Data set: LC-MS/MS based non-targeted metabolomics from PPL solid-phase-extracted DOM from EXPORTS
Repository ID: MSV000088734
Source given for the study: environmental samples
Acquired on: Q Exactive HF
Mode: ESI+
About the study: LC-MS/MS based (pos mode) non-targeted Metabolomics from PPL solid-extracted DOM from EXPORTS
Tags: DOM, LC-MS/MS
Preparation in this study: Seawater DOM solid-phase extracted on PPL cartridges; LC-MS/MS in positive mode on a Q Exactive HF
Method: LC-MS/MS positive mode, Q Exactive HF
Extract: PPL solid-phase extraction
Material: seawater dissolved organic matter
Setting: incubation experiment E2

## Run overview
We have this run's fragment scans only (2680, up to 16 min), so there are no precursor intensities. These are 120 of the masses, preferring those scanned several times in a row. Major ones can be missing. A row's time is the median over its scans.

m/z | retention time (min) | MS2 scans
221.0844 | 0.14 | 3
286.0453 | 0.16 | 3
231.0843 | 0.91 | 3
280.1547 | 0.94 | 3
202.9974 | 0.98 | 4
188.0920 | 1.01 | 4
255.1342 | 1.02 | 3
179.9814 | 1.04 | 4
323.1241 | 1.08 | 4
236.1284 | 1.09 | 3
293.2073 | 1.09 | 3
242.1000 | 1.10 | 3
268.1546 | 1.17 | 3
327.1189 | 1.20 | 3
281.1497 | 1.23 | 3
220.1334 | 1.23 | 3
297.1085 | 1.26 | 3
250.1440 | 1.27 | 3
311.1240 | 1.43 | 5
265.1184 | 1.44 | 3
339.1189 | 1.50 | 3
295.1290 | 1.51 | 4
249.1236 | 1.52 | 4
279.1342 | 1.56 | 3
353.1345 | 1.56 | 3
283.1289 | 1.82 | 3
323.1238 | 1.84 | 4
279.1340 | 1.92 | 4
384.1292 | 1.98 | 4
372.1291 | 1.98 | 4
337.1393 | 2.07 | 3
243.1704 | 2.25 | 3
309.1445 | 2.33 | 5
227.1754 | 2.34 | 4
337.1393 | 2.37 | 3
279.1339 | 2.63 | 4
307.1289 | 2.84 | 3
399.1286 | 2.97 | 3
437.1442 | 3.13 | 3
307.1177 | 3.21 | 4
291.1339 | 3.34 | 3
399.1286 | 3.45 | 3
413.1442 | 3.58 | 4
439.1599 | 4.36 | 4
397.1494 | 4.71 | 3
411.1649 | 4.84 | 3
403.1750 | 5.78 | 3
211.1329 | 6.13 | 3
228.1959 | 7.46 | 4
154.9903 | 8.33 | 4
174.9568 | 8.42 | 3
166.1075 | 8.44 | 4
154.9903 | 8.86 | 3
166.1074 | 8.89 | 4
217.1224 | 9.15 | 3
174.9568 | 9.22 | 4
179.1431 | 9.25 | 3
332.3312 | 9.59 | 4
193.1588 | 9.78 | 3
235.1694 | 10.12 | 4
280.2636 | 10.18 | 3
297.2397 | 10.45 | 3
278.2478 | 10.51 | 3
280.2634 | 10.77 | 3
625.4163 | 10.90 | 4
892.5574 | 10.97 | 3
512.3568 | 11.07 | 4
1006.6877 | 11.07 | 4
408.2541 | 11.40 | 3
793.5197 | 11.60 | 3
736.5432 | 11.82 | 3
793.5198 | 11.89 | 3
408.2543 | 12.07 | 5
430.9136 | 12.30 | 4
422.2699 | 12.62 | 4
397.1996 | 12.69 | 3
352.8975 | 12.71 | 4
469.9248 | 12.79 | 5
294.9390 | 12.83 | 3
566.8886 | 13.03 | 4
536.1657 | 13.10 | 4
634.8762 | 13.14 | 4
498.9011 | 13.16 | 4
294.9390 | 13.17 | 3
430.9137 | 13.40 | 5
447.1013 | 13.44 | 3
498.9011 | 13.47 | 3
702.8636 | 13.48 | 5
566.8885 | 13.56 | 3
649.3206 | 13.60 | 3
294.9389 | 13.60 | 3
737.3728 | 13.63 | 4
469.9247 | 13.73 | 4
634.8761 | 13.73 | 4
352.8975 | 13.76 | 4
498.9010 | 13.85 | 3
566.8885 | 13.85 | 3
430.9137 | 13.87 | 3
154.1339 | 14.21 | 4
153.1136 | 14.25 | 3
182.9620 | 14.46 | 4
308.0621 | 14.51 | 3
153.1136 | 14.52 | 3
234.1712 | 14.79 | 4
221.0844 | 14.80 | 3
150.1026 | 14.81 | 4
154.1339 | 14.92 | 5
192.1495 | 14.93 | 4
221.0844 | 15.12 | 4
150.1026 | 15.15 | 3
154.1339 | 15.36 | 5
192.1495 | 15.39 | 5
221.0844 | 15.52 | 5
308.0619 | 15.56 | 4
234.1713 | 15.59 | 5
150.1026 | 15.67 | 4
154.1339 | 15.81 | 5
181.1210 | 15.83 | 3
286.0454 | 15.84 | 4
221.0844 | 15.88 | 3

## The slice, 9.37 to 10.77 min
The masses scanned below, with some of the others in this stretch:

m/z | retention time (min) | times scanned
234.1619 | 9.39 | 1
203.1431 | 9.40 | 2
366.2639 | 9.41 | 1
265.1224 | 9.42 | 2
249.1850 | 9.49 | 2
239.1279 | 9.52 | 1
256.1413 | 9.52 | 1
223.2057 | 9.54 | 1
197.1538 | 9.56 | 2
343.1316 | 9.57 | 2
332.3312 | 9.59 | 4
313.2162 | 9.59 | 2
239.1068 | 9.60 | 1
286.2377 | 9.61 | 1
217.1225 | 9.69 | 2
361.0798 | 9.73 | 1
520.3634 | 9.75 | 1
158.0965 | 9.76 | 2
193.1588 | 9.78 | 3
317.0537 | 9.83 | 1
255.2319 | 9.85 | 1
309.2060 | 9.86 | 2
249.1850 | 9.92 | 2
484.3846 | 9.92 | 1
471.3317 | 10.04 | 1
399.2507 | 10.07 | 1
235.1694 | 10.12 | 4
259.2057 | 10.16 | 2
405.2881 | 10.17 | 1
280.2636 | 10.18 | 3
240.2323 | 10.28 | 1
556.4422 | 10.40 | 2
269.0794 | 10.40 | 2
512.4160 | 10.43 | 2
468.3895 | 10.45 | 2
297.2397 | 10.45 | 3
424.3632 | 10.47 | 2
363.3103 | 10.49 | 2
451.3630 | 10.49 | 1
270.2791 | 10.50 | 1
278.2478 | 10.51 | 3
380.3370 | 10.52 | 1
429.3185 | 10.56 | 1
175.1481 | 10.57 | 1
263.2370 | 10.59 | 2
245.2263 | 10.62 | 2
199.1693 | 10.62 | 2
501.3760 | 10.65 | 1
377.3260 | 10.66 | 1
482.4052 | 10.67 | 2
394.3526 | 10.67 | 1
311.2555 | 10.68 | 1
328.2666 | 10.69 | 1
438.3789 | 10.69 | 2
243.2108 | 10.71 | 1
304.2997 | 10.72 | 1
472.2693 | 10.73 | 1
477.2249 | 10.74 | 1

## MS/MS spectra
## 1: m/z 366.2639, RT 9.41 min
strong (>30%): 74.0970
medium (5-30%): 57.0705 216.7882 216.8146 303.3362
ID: Composition C21H36NO4+; not identified further.
Assigned peaks: 57.0705: C4H9+; 74.0970: C4H12N+

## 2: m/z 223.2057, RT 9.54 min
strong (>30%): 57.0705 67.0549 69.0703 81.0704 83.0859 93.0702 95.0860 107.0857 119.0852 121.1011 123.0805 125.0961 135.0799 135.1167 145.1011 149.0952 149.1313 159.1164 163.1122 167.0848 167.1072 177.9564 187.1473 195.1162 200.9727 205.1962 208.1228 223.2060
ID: Composition C15H27O+; not identified further.

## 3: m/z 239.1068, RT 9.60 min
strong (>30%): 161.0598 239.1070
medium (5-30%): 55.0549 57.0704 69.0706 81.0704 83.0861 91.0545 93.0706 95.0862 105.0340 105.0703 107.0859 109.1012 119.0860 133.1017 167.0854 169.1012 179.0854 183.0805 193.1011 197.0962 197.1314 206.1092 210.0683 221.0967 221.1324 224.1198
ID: Composition C16H15O2+; not identified further.
Assigned peaks: 55.0549: C4H7+; 57.0704: C4H9+; 69.0706: C5H9+; 81.0704: C6H9+; 91.0545: C7H7+; 93.0706: C7H9+; 105.0340: C7H5O+; 105.0703: C8H9+; 107.0859: C8H11+; 119.0860: C9H11+; 161.0598: C10H9O2+; 167.0854: C13H11+; 169.1012: C13H13+; 179.0854: C14H11+; 183.0805: C13H11O+; 193.1011: C15H13+; 197.0962: C14H13O+; 210.0683: C14H10O2+•; 221.0967: C16H13O+; 239.1070: C16H15O2+ precursor

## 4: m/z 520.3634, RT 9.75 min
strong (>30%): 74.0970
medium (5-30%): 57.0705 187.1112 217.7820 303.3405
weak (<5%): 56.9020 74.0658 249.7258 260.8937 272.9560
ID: Fragments with one fitting formula: 74.0970 C4H12N+, 57.0705 C4H9+.

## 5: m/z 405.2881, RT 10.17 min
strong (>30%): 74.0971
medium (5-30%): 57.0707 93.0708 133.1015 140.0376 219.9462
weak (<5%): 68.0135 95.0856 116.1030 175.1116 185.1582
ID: Fragments with one fitting formula: 133.1015 C10H13+, 74.0971 C4H12N+.

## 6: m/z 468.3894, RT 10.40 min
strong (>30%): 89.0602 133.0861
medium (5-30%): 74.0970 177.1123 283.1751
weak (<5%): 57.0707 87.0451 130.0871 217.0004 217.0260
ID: Likely formula C24H50O7 ([M+NH4]+, ion C24H54NO7+). Likely class: Organooxygen compounds.
Chance of each structure for C24H50O7 [M+NH4]+: Hexaethylene glycol monododecyl ether, CCCCCCCCCCCCOCCOCCOCCOCCOCCOCCO (0.38); CCCCCCCCCCC(C)OCCOCCOCCOCCOCCOCCO (in silico) (0.05); other (0.57)
Assigned peaks: 283.1751: C12H27O7+

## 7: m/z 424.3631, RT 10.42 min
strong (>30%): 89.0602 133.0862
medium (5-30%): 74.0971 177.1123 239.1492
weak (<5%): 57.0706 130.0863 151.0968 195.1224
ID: Likely Laureth-5, CCCCCCCCCCCCOCCOCCOCCOCCOCCO or a close isomer (C22H46O6, [M+NH4]+). Likely class: Organooxygen compounds.
Chance of each structure for C22H46O6 [M+NH4]+: Laureth-5, CCCCCCCCCCCCOCCOCCOCCOCCOCCO (0.48); CCCCCCCCCCC(C)OCCOCCOCCOCCOCCO (0.17); CCCCCCCCCC(CC)OCCOCCOCCOCCOCCO (0.09); CCCCCCCC(CCCC)OCCOCCOCCOCCOCCO (0.04); other (0.22)
Assigned peaks: 151.0968: C6H15O4+; 239.1492: C10H23O6+

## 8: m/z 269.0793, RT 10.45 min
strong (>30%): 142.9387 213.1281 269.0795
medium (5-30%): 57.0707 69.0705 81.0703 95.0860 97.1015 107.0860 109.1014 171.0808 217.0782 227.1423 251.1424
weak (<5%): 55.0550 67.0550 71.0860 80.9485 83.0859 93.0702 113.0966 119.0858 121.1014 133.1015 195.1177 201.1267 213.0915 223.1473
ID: Fragments with one fitting formula: 109.1014 C8H13+, 107.0860 C8H11+, 97.1015 C7H13+, 95.0860 C7H11+, 81.0703 C6H9+, 69.0705 C5H9+.

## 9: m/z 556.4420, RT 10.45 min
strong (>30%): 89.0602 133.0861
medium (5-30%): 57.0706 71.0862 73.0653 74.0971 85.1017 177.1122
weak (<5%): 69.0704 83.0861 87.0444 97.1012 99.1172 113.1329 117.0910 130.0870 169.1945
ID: Likely Octaethylene glycol monododecyl ether, CCCCCCCCCCCCOCCOCCOCCOCCOCCOCCOCCOCCO or a close isomer (C28H58O9, [M+NH4]+). Likely class: Organooxygen compounds.
Assigned peaks: 57.0706: C4H9+; 71.0862: C5H11+; 73.0653: C4H9O+; 85.1017: C6H13+; 89.0602: C4H9O2+; 133.0861: C6H13O3+; 177.1122: C8H17O4+

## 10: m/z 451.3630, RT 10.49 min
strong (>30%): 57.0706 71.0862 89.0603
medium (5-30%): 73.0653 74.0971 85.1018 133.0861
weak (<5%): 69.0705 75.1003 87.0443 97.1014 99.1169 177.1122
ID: Comes out with scan 6, and the two masses fit one molecule, C24H50O7, as [M+NH4]+ there and [M+H]+ here. [M+H]+ of C24H50O7; a weak lead is Hexaethylene glycol monododecyl ether, CCCCCCCCCCCCOCCOCCOCCOCCOCCOCCO or something close to it. Likely class: Organooxygen compounds.
Assigned peaks: 57.0706: C4H9+; 71.0862: C5H11+; 73.0653: C4H9O+; 85.1018: C6H13+

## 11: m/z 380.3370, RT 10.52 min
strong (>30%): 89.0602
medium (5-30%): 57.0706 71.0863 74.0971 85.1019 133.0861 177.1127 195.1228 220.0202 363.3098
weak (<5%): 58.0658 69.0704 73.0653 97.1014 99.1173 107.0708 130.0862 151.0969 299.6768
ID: Likely 3,6,9,12-Tetraoxatetracosan-1-ol, CCCCCCCCCCCCOCCOCCOCCOCCO or a close isomer (C20H42O5, [M+NH4]+). Likely class: Organooxygen compounds.
Assigned peaks: 57.0706: C4H9+; 71.0863: C5H11+; 85.1019: C6H13+; 107.0708: C4H11O3+; 151.0969: C6H15O4+; 195.1228: C8H19O5+

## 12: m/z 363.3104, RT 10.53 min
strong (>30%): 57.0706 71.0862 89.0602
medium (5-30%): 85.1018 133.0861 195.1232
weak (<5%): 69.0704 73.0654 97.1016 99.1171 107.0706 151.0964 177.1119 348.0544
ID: Elutes with scan 11, and together they fit one molecule, C20H42O5, as [M+NH4]+ there and [M+H]+ here. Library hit: 3,6,9,12-Tetraoxatetracosan-1-ol; C20H42O5; [M+H]+; CCCCCCCCCCCCOCCOCCOCCOCCO. Branching and double-bond position are not determined by this spectrum.
Assigned peaks: 57.0706: C4H9+; 69.0704: C5H9+; 71.0862: C5H11+; 73.0654: C4H9O+; 85.1018: C6H13+; 97.1016: C7H13+; 99.1171: C7H15+; 107.0706: C4H11O3+; 151.0964: C6H15O4+; 195.1232: C8H19O5+

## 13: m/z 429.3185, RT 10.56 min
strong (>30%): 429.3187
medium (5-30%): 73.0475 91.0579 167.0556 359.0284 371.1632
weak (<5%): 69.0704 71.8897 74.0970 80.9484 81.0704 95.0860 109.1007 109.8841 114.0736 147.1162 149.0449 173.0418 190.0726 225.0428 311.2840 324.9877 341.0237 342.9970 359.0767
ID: Composition C22H46NaO6+; not identified further. Another ion of the same compound would help confirm this.

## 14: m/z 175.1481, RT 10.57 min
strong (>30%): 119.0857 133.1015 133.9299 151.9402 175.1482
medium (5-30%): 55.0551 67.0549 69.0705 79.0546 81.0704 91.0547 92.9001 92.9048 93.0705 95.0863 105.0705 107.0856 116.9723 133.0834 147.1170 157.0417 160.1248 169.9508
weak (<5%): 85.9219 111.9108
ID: Composition C13H19+; not identified further.
Assigned peaks: 55.0551: C4H7+; 67.0549: C5H7+; 69.0705: C5H9+; 79.0546: C6H7+; 81.0704: C6H9+; 91.0547: C7H7+; 93.0705: C7H9+; 95.0863: C7H11+; 105.0705: C8H9+; 107.0856: C8H11+; 119.0857: C9H11+; 133.1015: C10H13+; 147.1170: C11H15+; 175.1482: C13H19+ precursor

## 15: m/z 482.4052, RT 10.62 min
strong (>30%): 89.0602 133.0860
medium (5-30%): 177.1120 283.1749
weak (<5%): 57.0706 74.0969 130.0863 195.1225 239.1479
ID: Likely formula C25H52O7 ([M+NH4]+, ion C25H56NO7+). Likely class: Organooxygen compounds.
Chance of each structure for C25H52O7 [M+NH4]+: CCCCCCCCCCCCCOCCOCCOCCOCCOCCOCCO (0.27); CCCCCCCCCCCC(C)OCCOCCOCCOCCOCCOCCO (in silico) (0.08); other (0.65)

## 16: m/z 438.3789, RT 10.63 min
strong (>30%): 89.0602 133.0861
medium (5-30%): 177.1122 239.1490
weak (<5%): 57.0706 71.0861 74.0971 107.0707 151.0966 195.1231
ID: Likely formula C23H48O6 ([M+NH4]+, ion C23H52NO6+). Likely class: Organooxygen compounds.
Chance of each structure for C23H48O6 [M+NH4]+: 2-[2-[2-[2-(2-tridecoxyethoxy)ethoxy]ethoxy]ethoxy]ethanol, CCCCCCCCCCCCCOCCOCCOCCOCCOCCO (0.20); CCCCCCCCCCCC(C)OCCOCCOCCOCCOCCO (in silico) (0.11); other (0.69)
Assigned peaks: 151.0966: C6H15O4+; 239.1490: C10H23O6+

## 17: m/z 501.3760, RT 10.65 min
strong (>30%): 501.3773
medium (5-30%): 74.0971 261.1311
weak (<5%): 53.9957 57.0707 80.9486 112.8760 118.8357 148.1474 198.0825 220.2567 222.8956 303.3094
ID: Likely formula C26H54O7 ([M+Na]+, ion C26H54NaO7+).
Chance of each structure for C26H54O7 [M+Na]+: CCCCCCCCCCCCCCC(O)COCCOCCOCCOCCOCCO (0.33); 3,6,9,12,15,18-Hexaoxadotriacontan-1-ol, CCCCCCCCCCCCCCOCCOCCOCCOCCOCCOCCO (0.14); other (0.53)
Assigned peaks: 57.0707: C4H9+; 261.1311: C10H22NaO6+; 501.3773: C26H54NaO7+ precursor

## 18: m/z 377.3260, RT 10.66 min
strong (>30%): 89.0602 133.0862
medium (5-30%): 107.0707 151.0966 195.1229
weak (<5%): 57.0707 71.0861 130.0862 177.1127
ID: [M+H]+ of C21H44O5; a weak lead is 2-[2-[2-(2-tridecoxyethoxy)ethoxy]ethoxy]ethanol, CCCCCCCCCCCCCOCCOCCOCCOCCO or something close to it. Likely class: Organooxygen compounds.
Assigned peaks: 57.0707: C4H9+; 107.0707: C4H11O3+; 151.0966: C6H15O4+; 195.1229: C8H19O5+

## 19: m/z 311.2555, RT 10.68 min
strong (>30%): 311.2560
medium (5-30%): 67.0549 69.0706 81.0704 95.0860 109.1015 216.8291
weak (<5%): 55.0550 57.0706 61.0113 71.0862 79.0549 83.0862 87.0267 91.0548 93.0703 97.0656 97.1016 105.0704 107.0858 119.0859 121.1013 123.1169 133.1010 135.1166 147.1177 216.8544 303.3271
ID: Fragments with one fitting formula: 109.1015 C8H13+, 107.0858 C8H11+, 105.0704 C8H9+, 97.1016 C7H13+, 95.0860 C7H11+, 93.0703 C7H9+, 91.0548 C7H7+, 83.0862 C6H11+, 81.0704 C6H9+, 79.0549 C6H7+, 71.0862 C5H11+, 67.0549 C5H7+.

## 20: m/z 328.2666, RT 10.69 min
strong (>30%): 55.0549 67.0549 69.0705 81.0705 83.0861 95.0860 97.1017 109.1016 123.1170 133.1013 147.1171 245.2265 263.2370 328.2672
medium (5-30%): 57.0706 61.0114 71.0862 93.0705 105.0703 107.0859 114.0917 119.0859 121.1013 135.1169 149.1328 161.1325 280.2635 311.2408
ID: Precursor loses NH3 to 311.2408, CH4S to 280.2635. Fragments with one fitting formula: 123.1170 C9H15+, 121.1013 C9H13+, 119.0859 C9H11+, 114.0917 C6H12NO+, 109.1016 C8H13+, 107.0859 C8H11+, 105.0703 C8H9+, 97.1017 C7H13+, 95.0860 C7H11+, 93.0705 C7H9+, 83.0861 C6H11+, 81.0705 C6H9+, 71.0862 C5H11+, 69.0705 C5H9+. Candidate ion formulas, none certain: C19H38NOS+ 0.48.

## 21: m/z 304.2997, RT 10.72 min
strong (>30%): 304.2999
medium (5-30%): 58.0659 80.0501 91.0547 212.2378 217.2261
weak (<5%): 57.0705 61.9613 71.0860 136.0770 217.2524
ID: [M]+ of C21H38N; a weak lead is Benzododecinium, CCCCCCCCCCCC[N+](C)(C)Cc1ccccc1 or something close to it.
Assigned peaks: 57.0705: C4H9+; 58.0659: C3H8N+; 71.0860: C5H11+; 80.0501: C5H6N+; 91.0547: C7H7+; 212.2378: C14H30N+; 304.2999: C21H38N+ precursor

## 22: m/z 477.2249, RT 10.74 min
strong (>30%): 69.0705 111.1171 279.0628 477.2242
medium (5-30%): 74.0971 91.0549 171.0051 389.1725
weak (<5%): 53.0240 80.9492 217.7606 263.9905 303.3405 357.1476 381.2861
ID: [M+Na]+ of C27H34O6; a weak lead is CC(C)C(=O)OCC(C)(C)C(OC(=O)c1ccccc1C(=O)OCc1ccccc1)C(C)C or something close to it. Likely class: Benzene and substituted derivatives.
Assigned peaks: 69.0705: C5H9+; 91.0549: C7H7+; 111.1171: C8H15+; 279.0628: C15H12NaO4+; 357.1476: C22H22NaO3+; 389.1725: C23H26NaO4+; 477.2242: C27H34NaO6+ precursor

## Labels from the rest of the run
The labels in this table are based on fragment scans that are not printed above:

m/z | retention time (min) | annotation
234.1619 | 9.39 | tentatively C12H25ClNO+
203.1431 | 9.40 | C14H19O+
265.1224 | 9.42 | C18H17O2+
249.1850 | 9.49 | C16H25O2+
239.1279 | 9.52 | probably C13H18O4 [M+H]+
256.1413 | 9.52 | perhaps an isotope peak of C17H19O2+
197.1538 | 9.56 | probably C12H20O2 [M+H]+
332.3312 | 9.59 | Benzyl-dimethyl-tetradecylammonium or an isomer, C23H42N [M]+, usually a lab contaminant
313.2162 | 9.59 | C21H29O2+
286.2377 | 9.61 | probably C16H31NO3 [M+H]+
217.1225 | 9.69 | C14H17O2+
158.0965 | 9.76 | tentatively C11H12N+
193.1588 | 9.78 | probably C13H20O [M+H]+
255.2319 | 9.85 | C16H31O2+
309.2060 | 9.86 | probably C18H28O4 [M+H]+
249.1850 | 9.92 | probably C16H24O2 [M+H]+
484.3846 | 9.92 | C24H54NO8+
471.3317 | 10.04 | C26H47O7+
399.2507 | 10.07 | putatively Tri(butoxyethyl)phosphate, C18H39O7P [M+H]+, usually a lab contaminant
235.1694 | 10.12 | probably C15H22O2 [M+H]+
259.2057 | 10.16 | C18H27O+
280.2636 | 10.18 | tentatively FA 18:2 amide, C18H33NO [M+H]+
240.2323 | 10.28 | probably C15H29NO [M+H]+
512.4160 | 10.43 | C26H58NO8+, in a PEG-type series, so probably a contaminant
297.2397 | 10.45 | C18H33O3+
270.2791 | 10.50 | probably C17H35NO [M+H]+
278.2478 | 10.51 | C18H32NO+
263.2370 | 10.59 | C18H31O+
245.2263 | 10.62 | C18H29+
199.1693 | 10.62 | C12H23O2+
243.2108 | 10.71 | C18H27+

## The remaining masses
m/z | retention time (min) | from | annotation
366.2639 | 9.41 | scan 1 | C21H36NO4+
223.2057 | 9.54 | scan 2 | probably C15H27O+
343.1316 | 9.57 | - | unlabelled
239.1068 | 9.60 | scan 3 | C16H15O2+
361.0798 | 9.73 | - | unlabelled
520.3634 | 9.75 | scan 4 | unlabelled
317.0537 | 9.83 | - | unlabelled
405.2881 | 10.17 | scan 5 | unlabelled
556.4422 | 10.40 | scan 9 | likely Octaethylene glycol monododecyl ether or an isomer, C28H58O9 [M+NH4]+, usually a lab contaminant
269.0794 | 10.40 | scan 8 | unlabelled
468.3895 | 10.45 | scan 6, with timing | probably [M+NH4]+ of the molecule that gives 451.3630 (tentatively Hexaethylene glycol monododecyl ether or an isomer), usually a lab contaminant
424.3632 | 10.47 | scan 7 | likely Laureth-5 or an isomer, C22H46O6 [M+NH4]+, usually a lab contaminant
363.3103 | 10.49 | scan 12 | putatively 3,6,9,12-Tetraoxatetracosan-1-ol or an isomer, C20H42O5 [M+H]+, usually a lab contaminant
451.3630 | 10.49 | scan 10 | tentatively Hexaethylene glycol monododecyl ether or an isomer, C24H50O7 [M+H]+, usually a lab contaminant
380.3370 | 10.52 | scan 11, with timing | probably [M+NH4]+ of the molecule that gives 363.3103 (putatively 3,6,9,12-Tetraoxatetracosan-1-ol or an isomer), usually a lab contaminant
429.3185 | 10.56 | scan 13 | probably C22H46NaO6+
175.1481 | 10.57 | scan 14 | C13H19+
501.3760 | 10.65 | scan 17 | probably C26H54O7 [M+Na]+
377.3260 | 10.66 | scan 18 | tentatively 2-[2-[2-(2-tridecoxyethoxy)ethoxy]ethoxy]ethanol or an isomer, C21H44O5 [M+H]+, usually a lab contaminant
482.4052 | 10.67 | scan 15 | probably C25H52O7 [M+NH4]+, in a PEG-type series, so probably a contaminant
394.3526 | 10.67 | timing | probably [M+NH4]+ of the molecule that gives 377.3260 (C21H44O5), usually a lab contaminant
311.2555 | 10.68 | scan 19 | unlabelled
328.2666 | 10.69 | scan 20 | unlabelled
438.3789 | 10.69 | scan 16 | probably C23H48O6 [M+NH4]+, in a PEG-type series, so probably a contaminant
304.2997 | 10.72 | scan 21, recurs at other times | tentatively Benzododecinium or an isomer, C21H38N [M]+, usually a lab contaminant (perhaps background, or a peak's tail)
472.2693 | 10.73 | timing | probably [M+NH4]+ of the molecule that gives 477.2249 (C27H34O6), usually a lab contaminant
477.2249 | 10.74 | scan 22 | tentatively CC(C)C(=O)OCC(C)(C)C(OC(=O)c1ccccc1C(=O)OCc1ccccc1)C(C)C or an isomer, C27H34O6 [M+Na]+, usually a lab contaminant

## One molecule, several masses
- At 10.49 min, 2 masses probably come from one molecule, putatively 3,6,9,12-Tetraoxatetracosan-1-ol or an isomer (C20H42O5), usually a lab contaminant: 363.3103 [M+H]+ and 380.3370 [M+NH4]+.
- At 10.49 min, 2 masses probably come from one molecule, tentatively Hexaethylene glycol monododecyl ether or an isomer (C24H50O7), usually a lab contaminant: 451.3630 [M+H]+ and 468.3895 [M+NH4]+.
- At 10.66 min, 2 masses probably come from one molecule, tentatively 2-[2-[2-(2-tridecoxyethoxy)ethoxy]ethoxy]ethanol or an isomer (C21H44O5), usually a lab contaminant: 377.3260 [M+H]+ and 394.3526 [M+NH4]+.
- At 10.74 min, 2 masses probably come from one molecule, tentatively CC(C)C(=O)OCC(C)(C)C(OC(=O)c1ccccc1C(=O)OCc1ccccc1)C(C)C or an isomer (C27H34O6), usually a lab contaminant: 477.2249 [M+Na]+ and 472.2693 [M+NH4]+.